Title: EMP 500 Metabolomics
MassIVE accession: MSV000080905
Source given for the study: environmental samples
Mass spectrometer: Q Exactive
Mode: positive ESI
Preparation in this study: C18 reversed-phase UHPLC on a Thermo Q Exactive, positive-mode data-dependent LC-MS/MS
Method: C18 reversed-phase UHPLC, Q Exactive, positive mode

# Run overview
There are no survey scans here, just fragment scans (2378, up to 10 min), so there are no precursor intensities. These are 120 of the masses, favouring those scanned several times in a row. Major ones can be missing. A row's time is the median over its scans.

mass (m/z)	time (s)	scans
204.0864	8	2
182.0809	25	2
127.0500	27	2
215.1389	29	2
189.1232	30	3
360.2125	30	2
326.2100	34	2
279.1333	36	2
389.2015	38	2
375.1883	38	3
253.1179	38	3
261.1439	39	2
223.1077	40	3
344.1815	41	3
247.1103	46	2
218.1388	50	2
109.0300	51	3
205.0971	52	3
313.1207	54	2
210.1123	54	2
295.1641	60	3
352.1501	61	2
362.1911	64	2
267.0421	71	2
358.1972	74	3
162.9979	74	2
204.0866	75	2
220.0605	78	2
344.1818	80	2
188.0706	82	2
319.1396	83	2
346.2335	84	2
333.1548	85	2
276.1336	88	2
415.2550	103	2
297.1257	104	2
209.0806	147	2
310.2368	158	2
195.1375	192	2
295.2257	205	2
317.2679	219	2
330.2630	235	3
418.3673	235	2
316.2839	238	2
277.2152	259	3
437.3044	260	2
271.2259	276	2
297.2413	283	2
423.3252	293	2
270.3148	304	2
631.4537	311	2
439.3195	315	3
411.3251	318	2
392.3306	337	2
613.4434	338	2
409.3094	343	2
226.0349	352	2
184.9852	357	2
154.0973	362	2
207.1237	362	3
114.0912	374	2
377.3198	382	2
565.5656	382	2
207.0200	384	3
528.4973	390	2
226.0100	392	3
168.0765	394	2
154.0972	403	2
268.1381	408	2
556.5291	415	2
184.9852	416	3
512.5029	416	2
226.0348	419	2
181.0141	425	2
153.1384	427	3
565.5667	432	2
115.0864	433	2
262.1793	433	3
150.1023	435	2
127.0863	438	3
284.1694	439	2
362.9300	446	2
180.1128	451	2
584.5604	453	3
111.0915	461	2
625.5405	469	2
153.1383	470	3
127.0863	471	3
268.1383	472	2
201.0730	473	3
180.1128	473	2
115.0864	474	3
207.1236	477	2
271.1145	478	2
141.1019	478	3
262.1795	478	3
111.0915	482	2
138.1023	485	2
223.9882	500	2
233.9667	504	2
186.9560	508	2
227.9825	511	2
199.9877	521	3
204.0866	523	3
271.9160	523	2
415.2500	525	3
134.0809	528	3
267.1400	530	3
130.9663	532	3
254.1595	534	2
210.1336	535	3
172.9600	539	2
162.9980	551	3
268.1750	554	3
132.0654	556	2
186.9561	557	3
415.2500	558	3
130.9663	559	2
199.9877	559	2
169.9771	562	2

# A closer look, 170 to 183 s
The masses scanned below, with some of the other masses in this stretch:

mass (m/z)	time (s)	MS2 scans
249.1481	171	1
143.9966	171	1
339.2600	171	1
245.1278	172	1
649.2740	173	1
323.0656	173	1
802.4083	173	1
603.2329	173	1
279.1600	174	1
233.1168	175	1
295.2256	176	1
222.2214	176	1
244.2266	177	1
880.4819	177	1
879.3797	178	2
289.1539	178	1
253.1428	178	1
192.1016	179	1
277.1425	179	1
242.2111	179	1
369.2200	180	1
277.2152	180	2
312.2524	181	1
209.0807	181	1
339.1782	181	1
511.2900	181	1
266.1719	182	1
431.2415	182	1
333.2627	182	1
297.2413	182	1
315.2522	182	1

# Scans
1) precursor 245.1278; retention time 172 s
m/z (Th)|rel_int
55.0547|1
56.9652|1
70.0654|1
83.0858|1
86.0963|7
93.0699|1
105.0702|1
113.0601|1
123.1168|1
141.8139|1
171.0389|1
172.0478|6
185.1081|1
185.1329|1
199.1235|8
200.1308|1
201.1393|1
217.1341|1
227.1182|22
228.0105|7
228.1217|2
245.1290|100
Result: Ion formula C14H17N2O2+; adduct and structure open. (p = 1.00).
Peak formulas, by exact mass:
- 70.0654 C4H8N+
- 86.0963 C5H12N+
- 93.0699 C7H9+
- 105.0702 C8H9+
- 113.0601 C6H9O2+
- 185.1081 C12H13N2+
- 199.1235 C13H15N2+
- 201.1393 C13H17N2+
- 217.1341 C13H17N2O+
- 227.1182 C14H15N2O+
- 245.1290 C14H17N2O2+ (precursor)

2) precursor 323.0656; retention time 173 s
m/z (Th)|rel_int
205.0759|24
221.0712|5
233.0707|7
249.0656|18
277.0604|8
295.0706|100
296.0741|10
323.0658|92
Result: Likely formula C17H10N2O5 ([M+H]+, ion C17H11N2O5+). (p = 0.97).
Peak formulas, by exact mass:
- 205.0759 C14H9N2+
- 221.0712 C14H9N2O+
- 233.0707 C15H9N2O+
- 249.0656 C15H9N2O2+
- 277.0604 C16H9N2O3+
- 295.0706 C16H11N2O4+
- 323.0658 C17H11N2O5+ (precursor)
Ranked candidates for C17H10N2O5 [M+H]+:
- O=C(O)c1cc2c([nH]c3ccccc32)c(-c2ccc(C(=O)O)o2)n1 (in silico) (0.11)
- O=C(O)c1cc2[nH]c3ccccc3c2c(-c2ccc(C(=O)O)o2)n1 (0.04)
- not listed (0.85)

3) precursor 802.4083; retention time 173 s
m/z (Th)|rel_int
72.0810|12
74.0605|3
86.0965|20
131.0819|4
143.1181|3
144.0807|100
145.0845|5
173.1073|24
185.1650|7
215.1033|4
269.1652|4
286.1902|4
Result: Low-mass fragments fit 173.1073 C11H13N2+, 144.0807 C10H10N+, 86.0965 C5H12N+, 72.0810 C4H10N+. Commonly read as 86.0965 (leucine or isoleucine immonium), though other structures fit. No formula scored well. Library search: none.

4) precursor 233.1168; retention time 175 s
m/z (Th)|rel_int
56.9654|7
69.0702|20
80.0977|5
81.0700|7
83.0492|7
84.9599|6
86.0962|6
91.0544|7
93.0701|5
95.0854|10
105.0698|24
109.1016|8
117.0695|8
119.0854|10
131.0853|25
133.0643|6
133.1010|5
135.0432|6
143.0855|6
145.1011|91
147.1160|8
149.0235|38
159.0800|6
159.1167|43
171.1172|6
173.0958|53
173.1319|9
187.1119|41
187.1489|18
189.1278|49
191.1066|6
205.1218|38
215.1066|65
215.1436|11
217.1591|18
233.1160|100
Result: Ion formula C14H17O3+; adduct and structure open. (p = 1.00).
Peak formulas, by exact mass:
- 69.0702 C5H9+
- 81.0700 C6H9+
- 83.0492 C5H7O+
- 91.0544 C7H7+
- 93.0701 C7H9+
- 95.0854 C7H11+
- 105.0698 C8H9+
- 109.1016 C8H13+
- 117.0695 C9H9+
- 119.0854 C9H11+
- 131.0853 C10H11+
- 133.0643 C9H9O+
- 133.1010 C10H13+
- 135.0432 C8H7O2+
- 143.0855 C11H11+
- 145.1011 C11H13+
- 147.1160 C11H15+
- 149.0235 C8H5O3+
- 159.0800 C11H11O+
- 159.1167 C12H15+
- 171.1172 C13H15+
- 173.0958 C12H13O+
- 187.1119 C13H15O+
- 189.1278 C13H17O+
- 191.1066 C12H15O2+
- 205.1218 C13H17O2+
- 215.1066 C14H15O2+
- 233.1160 C14H17O3+ (precursor)

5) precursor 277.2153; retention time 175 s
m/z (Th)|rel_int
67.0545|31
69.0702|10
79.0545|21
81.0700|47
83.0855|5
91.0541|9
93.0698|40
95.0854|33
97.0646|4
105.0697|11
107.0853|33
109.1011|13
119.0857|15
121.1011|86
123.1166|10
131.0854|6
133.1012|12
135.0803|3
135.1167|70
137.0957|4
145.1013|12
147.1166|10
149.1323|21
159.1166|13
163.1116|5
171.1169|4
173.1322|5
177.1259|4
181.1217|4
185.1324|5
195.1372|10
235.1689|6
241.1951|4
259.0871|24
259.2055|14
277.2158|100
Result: Ion formula C18H29O2+; adduct and structure open. (p = 1.00). Likely class: Fatty Acyls.
Peak formulas, by exact mass:
- 67.0545 C5H7+
- 69.0702 C5H9+
- 79.0545 C6H7+
- 81.0700 C6H9+
- 83.0855 C6H11+
- 91.0541 C7H7+
- 93.0698 C7H9+
- 95.0854 C7H11+
- 97.0646 C6H9O+
- 105.0697 C8H9+
- 107.0853 C8H11+
- 109.1011 C8H13+
- 119.0857 C9H11+
- 121.1011 C9H13+
- 123.1166 C9H15+
- 131.0854 C10H11+
- 133.1012 C10H13+
- 135.1167 C10H15+
- 137.0957 C9H13O+
- 145.1013 C11H13+
- 147.1166 C11H15+
- 149.1323 C11H17+
- 159.1166 C12H15+
- 163.1116 C11H15O+
- 173.1322 C13H17+
- 181.1217 C11H17O2+
- 195.1372 C12H19O2+
- 235.1689 C15H23O2+
- 241.1951 C18H25+
- 259.2055 C18H27O+
- 277.2158 C18H29O2+ (precursor)

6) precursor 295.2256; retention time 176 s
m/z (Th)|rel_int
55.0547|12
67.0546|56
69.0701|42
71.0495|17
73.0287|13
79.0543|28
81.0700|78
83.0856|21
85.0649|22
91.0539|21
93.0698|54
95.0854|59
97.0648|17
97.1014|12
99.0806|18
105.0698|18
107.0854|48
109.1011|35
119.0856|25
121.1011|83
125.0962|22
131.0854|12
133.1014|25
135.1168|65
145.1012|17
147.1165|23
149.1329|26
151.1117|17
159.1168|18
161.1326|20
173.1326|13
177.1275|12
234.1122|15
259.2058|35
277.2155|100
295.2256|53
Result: Ion formula C18H31O3+; adduct and structure open. (p = 1.00).
Peak formulas, by exact mass:
- 55.0547 C4H7+
- 67.0546 C5H7+
- 69.0701 C5H9+
- 71.0495 C4H7O+
- 73.0287 C3H5O2+
- 79.0543 C6H7+
- 81.0700 C6H9+
- 83.0856 C6H11+
- 85.0649 C5H9O+
- 91.0539 C7H7+
- 93.0698 C7H9+
- 95.0854 C7H11+
- 97.0648 C6H9O+
- 97.1014 C7H13+
- 99.0806 C6H11O+
- 105.0698 C8H9+
- 107.0854 C8H11+
- 109.1011 C8H13+
- 119.0856 C9H11+
- 121.1011 C9H13+
- 125.0962 C8H13O+
- 131.0854 C10H11+
- 133.1014 C10H13+
- 135.1168 C10H15+
- 145.1012 C11H13+
- 147.1165 C11H15+
- 149.1329 C11H17+
- 151.1117 C10H15O+
- 159.1168 C12H15+
- 161.1326 C12H17+
- 177.1275 C12H17O+
- 259.2058 C18H27O+
- 277.2155 C18H29O2+
- 295.2256 C18H31O3+ (precursor)

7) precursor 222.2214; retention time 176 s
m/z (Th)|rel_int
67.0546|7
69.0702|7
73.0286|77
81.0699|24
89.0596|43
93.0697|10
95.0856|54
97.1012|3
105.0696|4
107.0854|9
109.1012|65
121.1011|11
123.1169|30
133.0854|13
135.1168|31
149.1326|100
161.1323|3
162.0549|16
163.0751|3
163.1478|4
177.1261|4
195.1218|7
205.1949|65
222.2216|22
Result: Ion formula C15H28N+; adduct and structure open. (p = 0.99).
Peak formulas, by exact mass:
- 67.0546 C5H7+
- 69.0702 C5H9+
- 81.0699 C6H9+
- 93.0697 C7H9+
- 95.0856 C7H11+
- 105.0696 C8H9+
- 107.0854 C8H11+
- 109.1012 C8H13+
- 121.1011 C9H13+
- 123.1169 C9H15+
- 135.1168 C10H15+
- 149.1326 C11H17+
- 163.1478 C12H19+
- 205.1949 C15H25+
- 222.2216 C15H28N+ (precursor)

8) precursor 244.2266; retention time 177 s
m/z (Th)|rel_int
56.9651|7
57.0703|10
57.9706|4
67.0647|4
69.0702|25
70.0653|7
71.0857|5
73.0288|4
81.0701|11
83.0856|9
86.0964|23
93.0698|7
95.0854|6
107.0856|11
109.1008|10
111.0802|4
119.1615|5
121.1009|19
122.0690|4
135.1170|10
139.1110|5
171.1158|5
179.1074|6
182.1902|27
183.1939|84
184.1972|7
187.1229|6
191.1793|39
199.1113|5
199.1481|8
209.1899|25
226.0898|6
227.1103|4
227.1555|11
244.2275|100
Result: Ion formula C14H30NO2+; adduct and structure open. (p = 0.96).
Peak formulas, by exact mass:
- 57.0703 C4H9+
- 69.0702 C5H9+
- 71.0857 C5H11+
- 73.0288 C3H5O2+
- 81.0701 C6H9+
- 83.0856 C6H11+
- 93.0698 C7H9+
- 95.0854 C7H11+
- 107.0856 C8H11+
- 109.1008 C8H13+
- 111.0802 C7H11O+
- 121.1009 C9H13+
- 182.1902 C12H24N+
- 191.1793 C14H23+
- 209.1899 C14H25O+
- 244.2275 C14H30NO2+ (precursor)

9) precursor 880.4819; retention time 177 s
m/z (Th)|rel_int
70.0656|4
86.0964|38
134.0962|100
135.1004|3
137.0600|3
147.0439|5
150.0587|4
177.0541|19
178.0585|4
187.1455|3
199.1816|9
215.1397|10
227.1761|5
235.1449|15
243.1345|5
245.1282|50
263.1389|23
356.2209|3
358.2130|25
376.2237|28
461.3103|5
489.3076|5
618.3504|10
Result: Low-mass fragments fit 134.0962 C9H12N+, 86.0964 C5H12N+. Commonly read as 86.0964 (leucine or isoleucine immonium), though other structures fit. No formula scored well. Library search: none.

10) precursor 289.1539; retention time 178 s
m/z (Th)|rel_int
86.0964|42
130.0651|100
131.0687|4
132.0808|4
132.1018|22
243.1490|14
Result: Likely formula C16H20N2O3 ([M+H]+, ion C16H21N2O3+). (p = 1.00). Likely class: Carboxylic acids and derivatives.
Peak formulas, by exact mass:
- 86.0964 C5H12N+
- 130.0651 C9H8N+
- 132.1018 C6H14NO2+
- 243.1490 C15H19N2O+
Ranked candidates for C16H20N2O3 [M+H]+:
- Indole-3-acetyl-L-leucine, CC(C)CC(NC(=O)Cc1c[nH]c2ccccc12)C(=O)O (0.17)
- Indole-3-acetyl-L-isoleucine, CCC(C)C(NC(=O)Cc1c[nH]c2ccccc12)C(=O)O (0.16)
- not listed (0.67)

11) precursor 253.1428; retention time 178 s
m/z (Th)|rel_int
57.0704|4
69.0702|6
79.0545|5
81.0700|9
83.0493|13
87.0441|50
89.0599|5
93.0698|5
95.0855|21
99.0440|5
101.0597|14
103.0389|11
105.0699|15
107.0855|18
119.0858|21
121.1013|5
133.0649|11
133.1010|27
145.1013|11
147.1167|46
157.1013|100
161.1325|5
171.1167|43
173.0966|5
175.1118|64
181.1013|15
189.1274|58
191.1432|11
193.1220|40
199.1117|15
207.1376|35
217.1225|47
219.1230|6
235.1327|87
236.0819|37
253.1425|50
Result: Ion formula C14H21O4+; adduct and structure open. (p = 1.00).
Peak formulas, by exact mass:
- 57.0704 C4H9+
- 69.0702 C5H9+
- 79.0545 C6H7+
- 81.0700 C6H9+
- 83.0493 C5H7O+
- 87.0441 C4H7O2+
- 93.0698 C7H9+
- 95.0855 C7H11+
- 99.0440 C5H7O2+
- 101.0597 C5H9O2+
- 103.0389 C4H7O3+
- 105.0699 C8H9+
- 107.0855 C8H11+
- 119.0858 C9H11+
- 121.1013 C9H13+
- 133.0649 C9H9O+
- 133.1010 C10H13+
- 145.1013 C11H13+
- 147.1167 C11H15+
- 157.1013 C12H13+
- 161.1325 C12H17+
- 171.1167 C13H15+
- 173.0966 C12H13O+
- 175.1118 C12H15O+
- 181.1013 C14H13+
- 189.1274 C13H17O+
- 191.1432 C13H19O+
- 193.1220 C12H17O2+
- 199.1117 C14H15O+
- 207.1376 C13H19O2+
- 217.1225 C14H17O2+
- 235.1327 C14H19O3+
- 253.1425 C14H21O4+ (precursor)

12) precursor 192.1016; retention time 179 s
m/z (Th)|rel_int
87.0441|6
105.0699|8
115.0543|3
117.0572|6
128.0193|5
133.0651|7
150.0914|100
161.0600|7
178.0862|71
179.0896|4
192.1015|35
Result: Ion formula C11H14NO2+; adduct and structure open. (p = 1.00). Likely class: Pyridines and derivatives.
Peak formulas, by exact mass:
- 87.0441 C4H7O2+
- 105.0699 C8H9+
- 133.0651 C9H9O+
- 150.0914 C9H12NO+
- 161.0600 C10H9O2+
- 178.0862 C10H12NO2+
- 192.1015 C11H14NO2+ (precursor)

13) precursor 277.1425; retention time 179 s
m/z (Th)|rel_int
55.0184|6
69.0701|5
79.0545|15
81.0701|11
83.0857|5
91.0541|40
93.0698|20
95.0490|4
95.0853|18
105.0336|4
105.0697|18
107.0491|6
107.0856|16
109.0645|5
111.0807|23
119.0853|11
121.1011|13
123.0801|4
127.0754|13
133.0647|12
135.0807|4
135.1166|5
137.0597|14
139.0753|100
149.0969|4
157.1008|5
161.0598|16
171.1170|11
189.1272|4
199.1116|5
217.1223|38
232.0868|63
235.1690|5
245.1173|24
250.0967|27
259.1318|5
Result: Ion formula C16H21O4+; adduct and structure open. (p = 0.98).
Peak formulas, by exact mass:
- 55.0184 C3H3O+
- 69.0701 C5H9+
- 79.0545 C6H7+
- 81.0701 C6H9+
- 83.0857 C6H11+
- 91.0541 C7H7+
- 93.0698 C7H9+
- 95.0490 C6H7O+
- 95.0853 C7H11+
- 105.0336 C7H5O+
- 105.0697 C8H9+
- 107.0491 C7H7O+
- 107.0856 C8H11+
- 109.0645 C7H9O+
- 111.0807 C7H11O+
- 119.0853 C9H11+
- 121.1011 C9H13+
- 123.0801 C8H11O+
- 127.0754 C7H11O2+
- 133.0647 C9H9O+
- 135.0807 C9H11O+
- 135.1166 C10H15+
- 137.0597 C8H9O2+
- 139.0753 C8H11O2+
- 149.0969 C10H13O+
- 157.1008 C12H13+
- 161.0598 C10H9O2+
- 171.1170 C13H15+
- 189.1272 C13H17O+
- 199.1116 C14H15O+
- 217.1223 C14H17O2+
- 245.1173 C15H17O3+
- 259.1318 C16H19O3+

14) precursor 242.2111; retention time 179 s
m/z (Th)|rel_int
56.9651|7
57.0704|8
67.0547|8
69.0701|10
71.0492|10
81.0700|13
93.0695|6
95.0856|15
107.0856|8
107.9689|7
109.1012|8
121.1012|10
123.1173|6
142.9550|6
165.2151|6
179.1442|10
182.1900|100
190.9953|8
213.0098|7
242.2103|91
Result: Likely formula C14H27NO2 ([M+H]+, ion C14H28NO2+). (p = 0.78).
Peak formulas, by exact mass:
- 57.0704 C4H9+
- 67.0547 C5H7+
- 69.0701 C5H9+
- 71.0492 C4H7O+
- 81.0700 C6H9+
- 93.0695 C7H9+
- 95.0856 C7H11+
- 107.0856 C8H11+
- 109.1012 C8H13+
- 121.1012 C9H13+
- 123.1173 C9H15+
- 182.1900 C12H24N+
- 242.2103 C14H28NO2+ (precursor)
Ranked candidates for C14H27NO2 [M+H]+:
- N-(11-oxododecyl)acetamide, CC(=O)CCCCCCCCCCNC(C)=O (0.10)
- 2-aminododec-8-en-3-yl acetate, CCCC=CCCCCC(OC(C)=O)C(C)N (0.06)
- not listed (0.84)

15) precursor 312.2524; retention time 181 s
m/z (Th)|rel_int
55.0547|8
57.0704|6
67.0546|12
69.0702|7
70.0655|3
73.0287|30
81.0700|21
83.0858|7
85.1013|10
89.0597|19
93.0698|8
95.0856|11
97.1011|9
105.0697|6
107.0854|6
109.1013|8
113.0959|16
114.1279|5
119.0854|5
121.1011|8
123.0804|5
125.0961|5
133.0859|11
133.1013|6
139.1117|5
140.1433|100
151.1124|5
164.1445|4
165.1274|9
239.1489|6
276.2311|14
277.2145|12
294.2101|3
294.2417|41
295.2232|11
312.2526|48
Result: Ion formula C18H34NO3+; adduct and structure open. (p = 0.99).
Peak formulas, by exact mass:
- 55.0547 C4H7+
- 57.0704 C4H9+
- 67.0546 C5H7+
- 69.0702 C5H9+
- 73.0287 C3H5O2+
- 81.0700 C6H9+
- 83.0858 C6H11+
- 85.1013 C6H13+
- 93.0698 C7H9+
- 95.0856 C7H11+
- 97.1011 C7H13+
- 105.0697 C8H9+
- 107.0854 C8H11+
- 109.1013 C8H13+
- 113.0959 C7H13O+
- 114.1279 C7H16N+
- 119.0854 C9H11+
- 121.1011 C9H13+
- 123.0804 C8H11O+
- 125.0961 C8H13O+
- 133.1013 C10H13+
- 139.1117 C9H15O+
- 140.1433 C9H18N+
- 151.1124 C10H15O+
- 165.1274 C11H17O+
- 276.2311 C18H30NO+
- 277.2145 C18H29O2+
- 294.2417 C18H32NO2+
- 312.2526 C18H34NO3+ (precursor)

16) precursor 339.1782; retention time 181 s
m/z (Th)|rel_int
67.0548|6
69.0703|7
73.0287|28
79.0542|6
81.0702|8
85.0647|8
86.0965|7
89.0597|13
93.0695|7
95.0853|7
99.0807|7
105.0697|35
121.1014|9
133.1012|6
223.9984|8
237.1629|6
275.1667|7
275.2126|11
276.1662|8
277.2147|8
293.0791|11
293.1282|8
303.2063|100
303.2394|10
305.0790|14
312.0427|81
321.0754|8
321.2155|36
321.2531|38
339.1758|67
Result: Low-mass fragments fit 133.1012 C10H13+, 121.1014 C9H13+, 105.0697 C8H9+, 99.0807 C6H11O+, 95.0853 C7H11+, 93.0695 C7H9+, 89.0597 C4H9O2+, 86.0965 C5H12N+, 81.0702 C6H9+, 79.0542 C6H7+, 73.0287 C3H5O2+, 69.0703 C5H9+, 67.0548 C5H7+. No formula scored well. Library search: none.

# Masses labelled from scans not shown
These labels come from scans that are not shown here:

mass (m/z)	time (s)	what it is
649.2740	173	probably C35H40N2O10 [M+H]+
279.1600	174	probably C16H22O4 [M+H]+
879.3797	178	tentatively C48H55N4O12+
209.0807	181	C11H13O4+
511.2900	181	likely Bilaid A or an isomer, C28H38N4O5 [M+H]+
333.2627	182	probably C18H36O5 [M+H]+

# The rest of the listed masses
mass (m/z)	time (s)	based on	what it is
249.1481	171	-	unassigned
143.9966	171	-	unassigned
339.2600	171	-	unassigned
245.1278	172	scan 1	C14H17N2O2+
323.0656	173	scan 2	probably C17H10N2O5 [M+H]+
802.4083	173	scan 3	unassigned
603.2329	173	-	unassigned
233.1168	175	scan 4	C14H17O3+
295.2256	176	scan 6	C18H31O3+
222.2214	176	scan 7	C15H28N+
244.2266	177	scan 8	C14H30NO2+
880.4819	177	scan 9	unassigned
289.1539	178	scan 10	probably C16H20N2O3 [M+H]+
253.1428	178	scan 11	C14H21O4+
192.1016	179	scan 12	C11H14NO2+
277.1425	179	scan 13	C16H21O4+
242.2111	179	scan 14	probably C14H27NO2 [M+H]+
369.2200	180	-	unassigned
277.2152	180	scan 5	C18H29O2+
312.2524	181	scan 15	C18H34NO3+
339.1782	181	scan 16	unassigned
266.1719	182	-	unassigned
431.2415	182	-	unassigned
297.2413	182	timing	probably [M+H-2H2O]+ of the molecule that gives 333.2627 (C18H36O5)
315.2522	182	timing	probably [M+H-H2O]+ of the molecule that gives 333.2627 (C18H36O5)

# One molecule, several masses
- At 182 s, 3 masses probably come from one molecule, C18H36O5: 333.2627 [M+H]+, 315.2522 [M+H-H2O]+ and 297.2413 [M+H-2H2O]+.